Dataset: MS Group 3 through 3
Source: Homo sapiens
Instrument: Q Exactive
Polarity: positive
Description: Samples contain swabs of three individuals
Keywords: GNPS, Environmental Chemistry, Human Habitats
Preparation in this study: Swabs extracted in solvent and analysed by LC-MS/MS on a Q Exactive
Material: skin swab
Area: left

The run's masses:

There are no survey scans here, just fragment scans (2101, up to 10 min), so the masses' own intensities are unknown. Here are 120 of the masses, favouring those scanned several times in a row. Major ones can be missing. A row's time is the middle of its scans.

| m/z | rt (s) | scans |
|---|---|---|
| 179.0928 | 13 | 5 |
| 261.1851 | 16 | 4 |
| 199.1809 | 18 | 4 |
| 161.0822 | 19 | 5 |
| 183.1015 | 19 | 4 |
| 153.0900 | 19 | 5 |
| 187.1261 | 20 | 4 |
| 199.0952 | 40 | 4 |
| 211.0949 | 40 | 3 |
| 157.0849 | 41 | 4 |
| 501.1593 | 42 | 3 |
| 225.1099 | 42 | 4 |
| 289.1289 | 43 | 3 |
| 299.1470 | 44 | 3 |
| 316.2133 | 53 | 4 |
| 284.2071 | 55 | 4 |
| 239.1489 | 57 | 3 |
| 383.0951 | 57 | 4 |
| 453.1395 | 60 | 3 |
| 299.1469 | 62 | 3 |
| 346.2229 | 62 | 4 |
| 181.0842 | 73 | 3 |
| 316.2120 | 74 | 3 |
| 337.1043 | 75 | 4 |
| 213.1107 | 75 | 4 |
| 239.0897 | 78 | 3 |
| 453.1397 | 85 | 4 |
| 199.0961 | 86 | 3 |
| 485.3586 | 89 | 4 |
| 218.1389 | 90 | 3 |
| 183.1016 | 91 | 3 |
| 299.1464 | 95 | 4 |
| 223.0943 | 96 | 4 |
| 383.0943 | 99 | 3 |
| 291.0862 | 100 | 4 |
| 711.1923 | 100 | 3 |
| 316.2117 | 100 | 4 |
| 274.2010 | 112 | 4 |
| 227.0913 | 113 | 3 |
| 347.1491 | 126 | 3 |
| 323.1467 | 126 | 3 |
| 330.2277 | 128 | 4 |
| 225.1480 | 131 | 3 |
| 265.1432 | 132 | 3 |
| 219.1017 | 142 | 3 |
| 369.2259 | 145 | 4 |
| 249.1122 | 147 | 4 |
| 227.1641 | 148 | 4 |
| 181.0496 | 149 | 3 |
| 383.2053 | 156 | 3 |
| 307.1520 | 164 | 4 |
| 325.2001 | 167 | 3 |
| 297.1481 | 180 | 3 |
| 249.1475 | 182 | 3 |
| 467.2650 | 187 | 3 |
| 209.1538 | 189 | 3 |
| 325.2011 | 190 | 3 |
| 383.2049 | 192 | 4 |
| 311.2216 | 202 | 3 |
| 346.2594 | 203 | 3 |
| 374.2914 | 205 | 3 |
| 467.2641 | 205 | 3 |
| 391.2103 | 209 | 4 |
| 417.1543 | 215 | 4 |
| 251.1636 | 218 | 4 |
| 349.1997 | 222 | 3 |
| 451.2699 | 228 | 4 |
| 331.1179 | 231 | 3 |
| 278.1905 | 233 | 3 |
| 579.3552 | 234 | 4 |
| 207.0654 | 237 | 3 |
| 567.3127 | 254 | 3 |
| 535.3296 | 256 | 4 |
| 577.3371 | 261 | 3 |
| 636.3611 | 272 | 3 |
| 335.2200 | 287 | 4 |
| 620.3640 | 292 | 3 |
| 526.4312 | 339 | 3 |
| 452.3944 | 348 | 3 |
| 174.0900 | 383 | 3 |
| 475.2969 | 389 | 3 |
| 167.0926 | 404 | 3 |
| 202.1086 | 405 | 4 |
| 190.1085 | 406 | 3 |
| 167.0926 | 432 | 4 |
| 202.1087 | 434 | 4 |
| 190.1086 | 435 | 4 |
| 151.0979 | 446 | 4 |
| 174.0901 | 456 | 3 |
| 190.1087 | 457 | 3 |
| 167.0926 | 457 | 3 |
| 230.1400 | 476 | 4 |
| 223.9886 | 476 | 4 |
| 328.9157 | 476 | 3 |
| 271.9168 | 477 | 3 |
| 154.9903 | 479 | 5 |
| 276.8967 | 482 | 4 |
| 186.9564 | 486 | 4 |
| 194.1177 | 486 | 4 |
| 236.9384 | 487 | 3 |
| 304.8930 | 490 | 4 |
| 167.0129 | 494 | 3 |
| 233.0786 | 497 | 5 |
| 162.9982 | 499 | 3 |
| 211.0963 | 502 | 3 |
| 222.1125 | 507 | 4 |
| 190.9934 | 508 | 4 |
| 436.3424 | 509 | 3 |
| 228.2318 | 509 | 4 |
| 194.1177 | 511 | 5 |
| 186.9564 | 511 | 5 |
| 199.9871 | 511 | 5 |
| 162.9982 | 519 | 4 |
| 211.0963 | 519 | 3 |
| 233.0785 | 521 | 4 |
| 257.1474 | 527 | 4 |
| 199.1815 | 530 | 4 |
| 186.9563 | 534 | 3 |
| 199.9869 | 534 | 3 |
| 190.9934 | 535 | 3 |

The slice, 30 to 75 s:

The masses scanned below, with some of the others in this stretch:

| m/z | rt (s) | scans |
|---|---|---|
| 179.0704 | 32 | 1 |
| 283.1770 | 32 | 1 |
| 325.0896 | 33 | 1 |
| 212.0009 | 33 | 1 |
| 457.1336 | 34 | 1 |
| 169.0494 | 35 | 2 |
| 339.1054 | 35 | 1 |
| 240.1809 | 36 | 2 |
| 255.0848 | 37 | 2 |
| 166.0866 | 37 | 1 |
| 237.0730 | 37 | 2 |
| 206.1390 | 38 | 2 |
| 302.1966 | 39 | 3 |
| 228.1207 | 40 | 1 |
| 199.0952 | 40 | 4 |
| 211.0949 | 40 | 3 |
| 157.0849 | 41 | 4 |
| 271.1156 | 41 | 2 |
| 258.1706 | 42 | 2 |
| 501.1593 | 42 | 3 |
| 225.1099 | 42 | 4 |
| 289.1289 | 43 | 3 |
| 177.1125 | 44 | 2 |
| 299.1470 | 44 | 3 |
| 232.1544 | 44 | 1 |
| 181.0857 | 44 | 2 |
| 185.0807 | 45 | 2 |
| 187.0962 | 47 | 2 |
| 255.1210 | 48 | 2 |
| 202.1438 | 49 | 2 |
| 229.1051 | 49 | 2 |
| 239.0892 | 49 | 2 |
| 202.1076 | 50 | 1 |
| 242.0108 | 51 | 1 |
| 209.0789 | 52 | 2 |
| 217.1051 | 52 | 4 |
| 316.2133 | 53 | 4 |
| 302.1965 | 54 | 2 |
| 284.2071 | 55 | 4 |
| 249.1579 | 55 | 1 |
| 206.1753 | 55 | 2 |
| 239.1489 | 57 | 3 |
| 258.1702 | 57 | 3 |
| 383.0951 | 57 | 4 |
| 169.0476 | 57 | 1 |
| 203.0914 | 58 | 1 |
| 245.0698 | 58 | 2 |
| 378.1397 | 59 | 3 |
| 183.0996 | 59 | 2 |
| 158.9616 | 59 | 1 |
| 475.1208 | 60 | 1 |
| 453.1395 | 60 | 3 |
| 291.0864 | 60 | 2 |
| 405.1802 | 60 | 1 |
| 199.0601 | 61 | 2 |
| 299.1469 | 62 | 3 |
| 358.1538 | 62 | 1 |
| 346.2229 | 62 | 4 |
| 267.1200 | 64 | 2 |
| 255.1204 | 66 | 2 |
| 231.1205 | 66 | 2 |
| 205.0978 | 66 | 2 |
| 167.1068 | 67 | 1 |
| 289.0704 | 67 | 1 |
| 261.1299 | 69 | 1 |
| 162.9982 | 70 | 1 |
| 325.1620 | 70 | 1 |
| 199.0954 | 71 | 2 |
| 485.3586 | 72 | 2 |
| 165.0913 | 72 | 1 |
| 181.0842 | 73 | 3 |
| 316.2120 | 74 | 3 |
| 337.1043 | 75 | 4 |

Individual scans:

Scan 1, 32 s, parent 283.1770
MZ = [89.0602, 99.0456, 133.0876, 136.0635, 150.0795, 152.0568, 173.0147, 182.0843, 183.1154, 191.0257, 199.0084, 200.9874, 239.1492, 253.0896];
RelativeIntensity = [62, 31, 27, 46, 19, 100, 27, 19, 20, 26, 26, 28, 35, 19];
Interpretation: Small ions: 89.0602 C4H9O2+. Possible markers: 89.0602 (polyethylene glycol unit).

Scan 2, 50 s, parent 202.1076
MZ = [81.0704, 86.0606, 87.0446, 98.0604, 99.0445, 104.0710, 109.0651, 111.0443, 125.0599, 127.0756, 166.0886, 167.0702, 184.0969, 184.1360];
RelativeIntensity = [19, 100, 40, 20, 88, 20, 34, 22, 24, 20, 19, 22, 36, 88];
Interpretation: Tentatively 4-(4-oxopentanoylamino)butanoic acid, CC(=O)CCC(=O)NCCCC(=O)O (C9H15NO4, [M+H]+).
Ranked candidates for C9H15NO4 [M+H]+: 4-(4-oxopentanoylamino)butanoic acid, CC(=O)CCC(=O)NCCCC(=O)O 0.59; none of these 0.41
Peak formulas, by exact mass: 81.0704: C6H9+; 86.0606: C4H8NO+; 87.0446: C4H7O2+; 98.0604: C5H8NO+; 99.0445: C5H7O2+; 104.0710: C4H10NO2+ (C5H6O2 lost); 109.0651: C7H9O+ (C2H7NO3 lost); 111.0443: C6H7O2+ (C3H9NO2 lost); 125.0599: C7H9O2+ (C2H7NO2 lost); 127.0756: C7H11O2+ (C2H5NO2 lost); 167.0702: C9H11O3+ (H2O + NH3 lost); 184.0969: C9H14NO3+ (H2O lost)

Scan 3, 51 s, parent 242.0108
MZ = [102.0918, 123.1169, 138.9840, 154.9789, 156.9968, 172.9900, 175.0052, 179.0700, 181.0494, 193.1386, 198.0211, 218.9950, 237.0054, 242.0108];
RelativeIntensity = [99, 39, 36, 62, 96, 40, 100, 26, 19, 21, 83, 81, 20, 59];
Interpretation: Reads as iron adduct ion (FeC8H12NO4+).

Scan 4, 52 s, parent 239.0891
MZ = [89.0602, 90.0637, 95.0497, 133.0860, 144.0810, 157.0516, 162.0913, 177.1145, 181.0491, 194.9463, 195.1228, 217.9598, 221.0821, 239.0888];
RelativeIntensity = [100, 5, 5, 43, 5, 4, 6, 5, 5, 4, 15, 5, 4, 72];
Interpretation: Tentative composition C10H16NaO5+. Another ion of the same compound would help confirm this.
Peak formulas, by exact mass: 89.0602: C4H9O2+; 95.0497: C6H7O+; 133.0860: C6H13O3+; 239.0888: C10H16NaO5+ (precursor)

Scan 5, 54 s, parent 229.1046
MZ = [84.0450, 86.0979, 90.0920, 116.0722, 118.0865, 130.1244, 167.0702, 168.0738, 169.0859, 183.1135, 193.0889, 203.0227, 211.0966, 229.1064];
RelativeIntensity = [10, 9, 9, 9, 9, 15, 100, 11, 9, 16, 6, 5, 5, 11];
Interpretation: Tentative composition C9H18NaO5+. The call may need more than this one scan.

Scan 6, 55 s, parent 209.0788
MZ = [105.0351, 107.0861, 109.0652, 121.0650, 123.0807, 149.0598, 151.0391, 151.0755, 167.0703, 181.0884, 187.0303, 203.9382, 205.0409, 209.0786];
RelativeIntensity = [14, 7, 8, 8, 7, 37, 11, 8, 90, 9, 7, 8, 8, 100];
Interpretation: Tentative composition C9H14NaO4+. A better scan would help confirm this.
Peak formulas, by exact mass: 107.0861: C8H11+; 109.0652: C7H9O+; 121.0650: C8H9O+; 149.0598: C9H9O2+; 151.0755: C9H11O2+; 167.0703: C9H11O3+; 209.0786: C9H14NaO4+ (precursor)

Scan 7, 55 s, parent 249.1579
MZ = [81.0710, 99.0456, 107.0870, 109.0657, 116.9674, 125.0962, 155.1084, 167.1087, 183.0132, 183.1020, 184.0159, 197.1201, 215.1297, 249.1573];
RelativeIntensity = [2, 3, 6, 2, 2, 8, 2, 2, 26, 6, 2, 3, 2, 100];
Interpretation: Tentative composition C12H22N2NaO2+. A better scan would help confirm this.

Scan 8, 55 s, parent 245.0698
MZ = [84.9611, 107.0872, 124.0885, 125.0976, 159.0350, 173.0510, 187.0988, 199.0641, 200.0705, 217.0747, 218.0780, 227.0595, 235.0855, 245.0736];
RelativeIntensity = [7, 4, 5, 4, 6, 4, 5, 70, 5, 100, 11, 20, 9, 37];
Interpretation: Likely metal adduct ion.

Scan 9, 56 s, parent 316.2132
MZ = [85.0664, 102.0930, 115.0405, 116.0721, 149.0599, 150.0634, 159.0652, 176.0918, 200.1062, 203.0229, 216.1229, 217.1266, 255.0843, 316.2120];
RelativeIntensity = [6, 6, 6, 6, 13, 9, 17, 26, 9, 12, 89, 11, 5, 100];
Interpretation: Tentative composition C16H30NO5+. A better scan would help confirm this.
Ranked candidates for C16H29NO5 [M+H]+: COC(=O)CCC(=O)OCCN1C(C)(C)CC(O)CC1(C)C 0.15; C=C(CC(=O)OC)OOCCN1C(C)(C)CC(O)CC1(C)C 0.13; COC(=O)CCC(=O)OCCN1C(C)(C)CCC(O)C1(C)C 0.03; none of these 0.69
Peak formulas, by exact mass: 149.0599: C9H9O2+; 159.0652: C7H11O4+; 176.0918: C7H14NO4+; 200.1062: C13H14NO+; 216.1229: C10H18NO4+; 316.2120: C16H30NO5+ (precursor)

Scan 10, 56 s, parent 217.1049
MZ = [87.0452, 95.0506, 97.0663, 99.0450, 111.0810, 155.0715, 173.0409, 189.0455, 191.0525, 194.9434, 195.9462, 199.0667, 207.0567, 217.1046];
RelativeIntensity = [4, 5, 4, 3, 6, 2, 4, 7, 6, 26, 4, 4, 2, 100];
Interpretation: Likely inorganic or metal-containing ion. A better scan would help confirm this.

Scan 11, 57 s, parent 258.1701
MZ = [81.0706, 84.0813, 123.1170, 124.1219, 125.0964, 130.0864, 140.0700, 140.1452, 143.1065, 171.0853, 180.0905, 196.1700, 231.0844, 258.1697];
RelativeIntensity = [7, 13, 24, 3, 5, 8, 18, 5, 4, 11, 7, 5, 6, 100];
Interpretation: Tentative composition C13H24NO4+.
Peak formulas, by exact mass: 81.0706: C6H9+; 84.0813: C5H10N+; 123.1170: C9H15+; 130.0864: C6H12NO2+; 140.0700: C7H10NO2+; 143.1065: C8H15O2+; 196.1700: C12H22NO+ (CH2O3 lost); 258.1697: C13H24NO4+ (precursor)

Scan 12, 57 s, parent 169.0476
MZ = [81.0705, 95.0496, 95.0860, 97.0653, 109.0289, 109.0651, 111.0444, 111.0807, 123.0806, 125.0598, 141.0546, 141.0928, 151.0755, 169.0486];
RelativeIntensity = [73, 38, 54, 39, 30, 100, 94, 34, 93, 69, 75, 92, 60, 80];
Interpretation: Tentative composition C6H10NaO4+. A better scan would help confirm this. Much of the strong signal is not assigned to this ion.

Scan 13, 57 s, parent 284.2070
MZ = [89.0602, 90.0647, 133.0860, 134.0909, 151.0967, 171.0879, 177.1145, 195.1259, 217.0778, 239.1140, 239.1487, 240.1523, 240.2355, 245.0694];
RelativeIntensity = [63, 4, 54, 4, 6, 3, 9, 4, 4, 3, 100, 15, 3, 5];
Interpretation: Tentatively 3,6,9,12,15-Pentaoxaheptadecan-1-ol, CCOCCOCCOCCOCCOCCO (C12H26O6, [M+NH4]+). Likely class: Organooxygen compounds.
Ranked candidates for C12H26O6 [M+NH4]+: 3,6,9,12,15-Pentaoxaheptadecan-1-ol, CCOCCOCCOCCOCCOCCO 0.54; none of these 0.46
Peak formulas, by exact mass: 89.0602: C4H9O2+; 133.0860: C6H13O3+; 151.0967: C6H15O4+; 239.1487: C10H23O6+ (C2H7N lost)

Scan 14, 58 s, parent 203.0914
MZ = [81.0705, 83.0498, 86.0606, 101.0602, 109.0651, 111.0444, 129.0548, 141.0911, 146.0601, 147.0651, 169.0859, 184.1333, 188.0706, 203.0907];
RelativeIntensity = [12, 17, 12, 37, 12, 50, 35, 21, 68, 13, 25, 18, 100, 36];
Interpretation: Tentative composition C9H15O5+.

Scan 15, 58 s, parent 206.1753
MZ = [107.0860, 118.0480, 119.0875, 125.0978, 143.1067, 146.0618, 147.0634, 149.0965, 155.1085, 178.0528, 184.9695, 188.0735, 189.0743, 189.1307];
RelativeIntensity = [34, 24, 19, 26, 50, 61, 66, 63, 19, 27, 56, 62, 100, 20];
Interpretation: Tentative composition C10H24NO3+. Much of the strong signal is not assigned to this ion.

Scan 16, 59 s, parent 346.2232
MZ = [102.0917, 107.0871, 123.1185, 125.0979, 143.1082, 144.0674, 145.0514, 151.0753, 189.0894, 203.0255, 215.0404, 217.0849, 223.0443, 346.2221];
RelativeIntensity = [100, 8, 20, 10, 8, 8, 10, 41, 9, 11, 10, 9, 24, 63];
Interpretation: Tentative composition C17H32NO6+. The call may need more than this one scan.
Ranked candidates for C17H31NO6 [M+H]+: CC1(C)CC(O)CC(C)(C)N1CCOC(=O)CCC(=O)OCCO (in silico) 0.09; COC(=O)CC(OCCN1C(C)(C)CC(O)CC1(C)C)C(=O)OC 0.03; none of these 0.88
Peak formulas, by exact mass: 102.0917: C5H12NO+; 145.0514: C9H7NO+•; 151.0753: C9H11O2+; 346.2221: C17H32NO6+ (precursor)

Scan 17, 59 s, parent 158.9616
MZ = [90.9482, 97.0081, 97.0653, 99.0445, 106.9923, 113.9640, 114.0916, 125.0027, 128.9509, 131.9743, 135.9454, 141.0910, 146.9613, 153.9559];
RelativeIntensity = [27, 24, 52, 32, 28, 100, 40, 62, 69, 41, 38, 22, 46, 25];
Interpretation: Likely salt cluster ion.

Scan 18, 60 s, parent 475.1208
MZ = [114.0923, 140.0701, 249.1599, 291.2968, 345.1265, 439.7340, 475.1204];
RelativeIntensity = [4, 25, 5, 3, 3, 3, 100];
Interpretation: Composition C21H24NaO11+; not identified further. Another ion of the same compound would help confirm this.

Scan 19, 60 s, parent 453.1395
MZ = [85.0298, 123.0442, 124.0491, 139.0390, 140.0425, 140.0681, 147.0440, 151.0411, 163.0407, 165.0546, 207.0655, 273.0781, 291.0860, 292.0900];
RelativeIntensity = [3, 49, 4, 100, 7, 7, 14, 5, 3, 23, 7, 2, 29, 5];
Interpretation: Tentatively Catechin 7-O-glucopyranoside, OCC1OC(Oc2cc(O)c3c(c2)OC(c2ccc(O)c(O)c2)C(O)C3)C(O)C(O)C1O or a related isomer (C21H24O11, [M+H]+). Likely class: Flavonoids.
Peak formulas, by exact mass: 123.0442: C7H7O2+; 139.0390: C7H7O3+; 147.0440: C9H7O2+; 165.0546: C9H9O3+; 207.0655: C11H11O4+; 291.0860: C15H15O6+

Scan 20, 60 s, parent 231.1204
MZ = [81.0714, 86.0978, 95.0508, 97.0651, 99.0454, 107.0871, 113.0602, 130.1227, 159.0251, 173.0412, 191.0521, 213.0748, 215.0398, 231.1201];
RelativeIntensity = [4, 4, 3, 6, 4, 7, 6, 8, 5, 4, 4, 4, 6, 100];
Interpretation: Not annotated.

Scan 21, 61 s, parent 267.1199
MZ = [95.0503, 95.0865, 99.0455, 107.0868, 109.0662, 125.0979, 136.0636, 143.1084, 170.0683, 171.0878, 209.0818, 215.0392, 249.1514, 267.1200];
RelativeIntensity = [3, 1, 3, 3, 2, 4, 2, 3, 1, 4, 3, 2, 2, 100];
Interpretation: Tentative composition C12H20NaO5+. A better scan would help confirm this.

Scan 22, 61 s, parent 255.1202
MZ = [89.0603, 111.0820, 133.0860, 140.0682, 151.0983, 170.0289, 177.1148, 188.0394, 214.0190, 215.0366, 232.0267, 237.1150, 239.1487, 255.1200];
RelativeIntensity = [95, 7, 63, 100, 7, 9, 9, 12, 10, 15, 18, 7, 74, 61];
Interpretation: Small ions: 133.0860 C6H13O3+, 89.0603 C4H9O2+. Possible markers: 133.0860 (polyethylene glycol unit), 89.0603 (polyethylene glycol unit).

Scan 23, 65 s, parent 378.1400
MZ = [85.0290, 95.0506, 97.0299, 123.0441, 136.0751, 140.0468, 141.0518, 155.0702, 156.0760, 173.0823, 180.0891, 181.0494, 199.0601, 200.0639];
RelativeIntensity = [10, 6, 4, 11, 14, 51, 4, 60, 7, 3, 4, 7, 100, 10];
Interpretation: Glucosyringic acid, COc1cc(C(=O)O)cc(OC)c1OC1OC(CO)C(O)C(O)C1O or a close isomer (C15H20O10, [M+NH4]+). Likely class: Tannins.
Ranked candidates for C15H20O10 [M+NH4]+: Glucosyringic acid, COc1cc(C(=O)O)cc(OC)c1OC1OC(CO)C(O)C(O)C1O 0.40; Benzoic acid + 1O, 2MeO, O-Hex, COc1cc(C(=O)OC2OC(CO)C(O)C(O)C2O)cc(OC)c1O 0.12; none of these 0.48
Peak formulas, by exact mass: 85.0290: C4H5O2+; 123.0441: C7H7O2+; 140.0468: C7H8O3+•; 155.0702: C8H11O3+; 181.0494: C9H9O4+; 199.0601: C9H11O5+

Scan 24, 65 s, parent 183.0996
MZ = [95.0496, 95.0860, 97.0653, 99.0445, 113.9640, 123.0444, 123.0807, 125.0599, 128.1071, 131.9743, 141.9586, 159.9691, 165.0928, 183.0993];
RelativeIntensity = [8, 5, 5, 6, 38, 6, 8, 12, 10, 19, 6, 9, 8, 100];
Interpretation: Small ions: 125.0599 C7H9O2+, 123.0444 C7H7O2+.

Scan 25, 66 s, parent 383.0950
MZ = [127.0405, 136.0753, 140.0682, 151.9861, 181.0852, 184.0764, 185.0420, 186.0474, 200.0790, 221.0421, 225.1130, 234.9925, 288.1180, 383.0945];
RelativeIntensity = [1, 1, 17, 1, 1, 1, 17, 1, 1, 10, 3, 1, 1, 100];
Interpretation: Elutes with scan 23, and the two masses fit one molecule, C15H20O10, as [M+NH4]+ there and [M+Na]+ here. The ion is then C15H20NaO10+.
Ranked candidates for C15H20O10 [M+Na]+: Benzoic acid + 1O, 2MeO, O-Hex, COc1cc(C(=O)OC2OC(CO)C(O)C(O)C2O)cc(OC)c1O 0.11; Glucosyringic acid, COc1cc(C(=O)O)cc(OC)c1OC1OC(CO)C(O)C(O)C1O 0.10; COc1cc(C(=O)OC2OC(CO)C(O)C(O)C2O)cc(O)c1OC 0.06; none of these 0.73
Peak formulas, by exact mass: 181.0852: C10H13O3+; 185.0420: C6H10NaO5+; 221.0421: C9H10NaO5+; 225.1130: C12H17O4+; 383.0945: C15H20NaO10+ (precursor)

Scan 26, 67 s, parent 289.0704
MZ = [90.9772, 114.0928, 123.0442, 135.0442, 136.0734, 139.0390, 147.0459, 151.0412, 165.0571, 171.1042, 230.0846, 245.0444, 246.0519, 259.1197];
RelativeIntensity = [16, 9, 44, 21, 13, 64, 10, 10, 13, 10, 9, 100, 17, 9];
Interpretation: Small ions: 139.0390 C7H7O3+, 123.0442 C7H7O2+.

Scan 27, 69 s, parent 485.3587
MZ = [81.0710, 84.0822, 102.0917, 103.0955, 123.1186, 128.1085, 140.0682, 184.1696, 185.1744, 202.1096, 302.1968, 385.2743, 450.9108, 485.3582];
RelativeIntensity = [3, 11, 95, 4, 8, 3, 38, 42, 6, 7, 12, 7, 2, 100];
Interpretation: Tentative composition C26H49N2O6+. A better scan would help confirm this.
Ranked candidates for C26H48N2O6 [M+H]+: CC1(C)CC(OC(=O)CCC(=O)OC2CC(C)(C)N(CCO)C(C)(C)C2)CC(C)(C)N1CCO 0.28; CCON1C(C)(C)CC(OC(=O)CCC(=O)OC2CC(C)(C)N(OCC)C(C)(C)C2)CC1(C)C 0.03; CC(O)N1C(C)(C)CC(OC(=O)CCC(=O)OC2CC(C)(C)N(C(C)O)C(C)(C)C2)CC1(C)C 0.03; none of these 0.66
Peak formulas, by exact mass: 102.0917: C5H12NO+; 184.1696: C11H22NO+; 302.1968: C15H28NO5+; 385.2743: C25H37O3+; 485.3582: C26H49N2O6+ (precursor)

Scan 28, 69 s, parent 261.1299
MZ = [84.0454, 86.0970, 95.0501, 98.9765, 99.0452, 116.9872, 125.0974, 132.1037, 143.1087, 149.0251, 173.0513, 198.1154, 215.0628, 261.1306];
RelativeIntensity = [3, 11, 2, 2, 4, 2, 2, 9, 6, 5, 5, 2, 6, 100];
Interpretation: Not annotated.

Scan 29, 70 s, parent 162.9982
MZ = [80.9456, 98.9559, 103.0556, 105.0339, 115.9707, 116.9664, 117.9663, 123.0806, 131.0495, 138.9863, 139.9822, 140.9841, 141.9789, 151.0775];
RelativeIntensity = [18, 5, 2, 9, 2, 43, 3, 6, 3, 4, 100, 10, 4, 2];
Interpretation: Likely inorganic or metal-containing ion.

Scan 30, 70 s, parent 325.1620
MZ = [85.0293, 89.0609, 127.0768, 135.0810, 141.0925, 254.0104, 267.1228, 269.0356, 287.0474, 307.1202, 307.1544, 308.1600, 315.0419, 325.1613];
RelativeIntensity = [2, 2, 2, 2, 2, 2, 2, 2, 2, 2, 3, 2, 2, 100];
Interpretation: Tentative composition C15H26NaO6+. The call may need more than this one scan.

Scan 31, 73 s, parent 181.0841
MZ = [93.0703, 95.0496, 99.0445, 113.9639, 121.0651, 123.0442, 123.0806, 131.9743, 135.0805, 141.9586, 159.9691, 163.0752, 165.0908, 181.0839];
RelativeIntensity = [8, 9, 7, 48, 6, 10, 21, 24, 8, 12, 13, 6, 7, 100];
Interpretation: Composition C8H14NaO3+; not identified further. Another ion of the same compound would help confirm this.

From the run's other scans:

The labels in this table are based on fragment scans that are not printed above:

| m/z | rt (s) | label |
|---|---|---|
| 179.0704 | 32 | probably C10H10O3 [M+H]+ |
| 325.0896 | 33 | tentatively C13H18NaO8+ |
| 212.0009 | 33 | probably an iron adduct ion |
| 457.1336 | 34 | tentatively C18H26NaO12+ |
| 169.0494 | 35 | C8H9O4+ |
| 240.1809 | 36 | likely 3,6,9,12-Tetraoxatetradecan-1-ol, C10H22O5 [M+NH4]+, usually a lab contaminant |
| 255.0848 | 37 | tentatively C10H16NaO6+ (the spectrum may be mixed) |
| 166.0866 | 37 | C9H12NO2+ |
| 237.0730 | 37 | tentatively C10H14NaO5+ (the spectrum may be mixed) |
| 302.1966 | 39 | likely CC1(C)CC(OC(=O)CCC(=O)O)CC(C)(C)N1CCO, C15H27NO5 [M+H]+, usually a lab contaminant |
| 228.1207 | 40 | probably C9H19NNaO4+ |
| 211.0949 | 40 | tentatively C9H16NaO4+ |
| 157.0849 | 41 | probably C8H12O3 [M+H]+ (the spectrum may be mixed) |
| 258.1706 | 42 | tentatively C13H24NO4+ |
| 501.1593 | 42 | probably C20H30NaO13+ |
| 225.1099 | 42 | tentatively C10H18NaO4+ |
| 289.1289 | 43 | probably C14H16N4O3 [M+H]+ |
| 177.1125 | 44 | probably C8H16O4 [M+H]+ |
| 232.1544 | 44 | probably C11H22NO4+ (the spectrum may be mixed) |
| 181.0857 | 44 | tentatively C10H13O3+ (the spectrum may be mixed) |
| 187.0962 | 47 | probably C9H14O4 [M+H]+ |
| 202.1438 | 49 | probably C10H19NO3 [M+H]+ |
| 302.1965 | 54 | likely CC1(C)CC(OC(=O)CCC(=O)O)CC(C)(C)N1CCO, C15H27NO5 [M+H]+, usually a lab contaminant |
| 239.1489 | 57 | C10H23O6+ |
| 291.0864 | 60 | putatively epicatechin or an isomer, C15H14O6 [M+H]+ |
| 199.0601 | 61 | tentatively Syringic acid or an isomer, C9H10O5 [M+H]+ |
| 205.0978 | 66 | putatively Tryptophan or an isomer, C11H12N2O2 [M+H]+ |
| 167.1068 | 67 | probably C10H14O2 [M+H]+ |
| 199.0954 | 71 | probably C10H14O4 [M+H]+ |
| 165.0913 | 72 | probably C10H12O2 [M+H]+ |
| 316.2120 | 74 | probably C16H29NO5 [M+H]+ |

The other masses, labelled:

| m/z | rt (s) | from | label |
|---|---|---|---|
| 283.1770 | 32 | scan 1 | unknown |
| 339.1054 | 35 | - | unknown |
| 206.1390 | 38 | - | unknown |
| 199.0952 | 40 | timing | probably [M+Na]+ of the molecule that gives 177.1125 (C8H16O4) |
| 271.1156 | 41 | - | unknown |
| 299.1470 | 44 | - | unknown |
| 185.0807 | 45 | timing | probably [M+H-NH3]+ of the molecule that gives 202.1076 (tentatively 4-(4-oxopentanoylamino)butanoic acid) |
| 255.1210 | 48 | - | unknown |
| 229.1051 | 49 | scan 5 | tentatively C9H18NaO5+ |
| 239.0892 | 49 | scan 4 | tentatively C10H16NaO5+ |
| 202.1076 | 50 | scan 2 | tentatively 4-(4-oxopentanoylamino)butanoic acid, C9H15NO4 [M+H]+ |
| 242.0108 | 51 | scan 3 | probably an iron adduct ion |
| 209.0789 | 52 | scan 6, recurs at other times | tentatively C9H14NaO4+ (perhaps background, or a peak's tail) |
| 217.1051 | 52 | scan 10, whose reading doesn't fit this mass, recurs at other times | unknown (perhaps background, or a peak's tail) |
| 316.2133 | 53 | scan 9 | tentatively C16H30NO5+ |
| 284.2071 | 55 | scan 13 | tentatively 3,6,9,12,15-Pentaoxaheptadecan-1-ol, C12H26O6 [M+NH4]+, usually a lab contaminant |
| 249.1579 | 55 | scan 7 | tentatively C12H22N2NaO2+ |
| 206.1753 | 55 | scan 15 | tentatively C10H24NO3+ (the spectrum may be mixed) |
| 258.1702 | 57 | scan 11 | tentatively C13H24NO4+ |
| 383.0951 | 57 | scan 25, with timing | probably [M+Na]+ of the molecule that gives 378.1397 (Glucosyringic acid or an isomer) |
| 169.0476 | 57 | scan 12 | tentatively C6H10NaO4+ (the spectrum may be mixed) |
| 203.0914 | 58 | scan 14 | tentatively C9H15O5+ |
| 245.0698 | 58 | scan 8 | probably a metal adduct ion |
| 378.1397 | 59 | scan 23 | Glucosyringic acid or an isomer, C15H20O10 [M+NH4]+ |
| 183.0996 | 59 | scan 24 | unknown |
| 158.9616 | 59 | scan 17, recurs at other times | probably a salt cluster ion (perhaps background, or a peak's tail) |
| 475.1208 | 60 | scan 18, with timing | probably [M+Na]+ of the molecule that gives 453.1395 (tentatively Catechin 7-O-glucopyranoside or an isomer) |
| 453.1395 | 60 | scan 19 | tentatively Catechin 7-O-glucopyranoside or an isomer, C21H24O11 [M+H]+ |
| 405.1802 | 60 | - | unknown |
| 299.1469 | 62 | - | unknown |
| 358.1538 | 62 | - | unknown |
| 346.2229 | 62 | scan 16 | tentatively C17H32NO6+ |
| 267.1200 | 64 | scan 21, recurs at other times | tentatively C12H20NaO5+ (perhaps background, or a peak's tail) |
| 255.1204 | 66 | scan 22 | unknown |
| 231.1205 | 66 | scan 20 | unknown |
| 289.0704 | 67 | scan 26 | unknown |
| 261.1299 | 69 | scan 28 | unknown |
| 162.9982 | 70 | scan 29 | probably an inorganic or metal-containing ion |
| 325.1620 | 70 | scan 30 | tentatively C15H26NaO6+ |
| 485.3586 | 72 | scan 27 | tentatively C26H49N2O6+ |
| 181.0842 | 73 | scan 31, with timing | probably C8H14NaO3+, though it may just be [M+H-H2O]+ of the molecule that gives 199.0954 (C10H14O4) |
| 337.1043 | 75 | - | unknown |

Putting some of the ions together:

- At 44 s, 2 masses probably come from one molecule, C8H16O4: 177.1125 [M+H]+ and 199.0952 [M+Na]+.
- At 50 s, 2 masses probably come from one molecule, tentatively 4-(4-oxopentanoylamino)butanoic acid (C9H15NO4): 202.1076 [M+H]+ and 185.0807 [M+H-NH3]+.
- At 59 s, 2 masses probably come from one molecule, Glucosyringic acid or an isomer (C15H20O10): 378.1397 [M+NH4]+ and 383.0951 [M+Na]+.
- At 60 s, 2 masses probably come from one molecule, tentatively Catechin 7-O-glucopyranoside or an isomer (C21H24O11): 453.1395 [M+H]+ and 475.1208 [M+Na]+.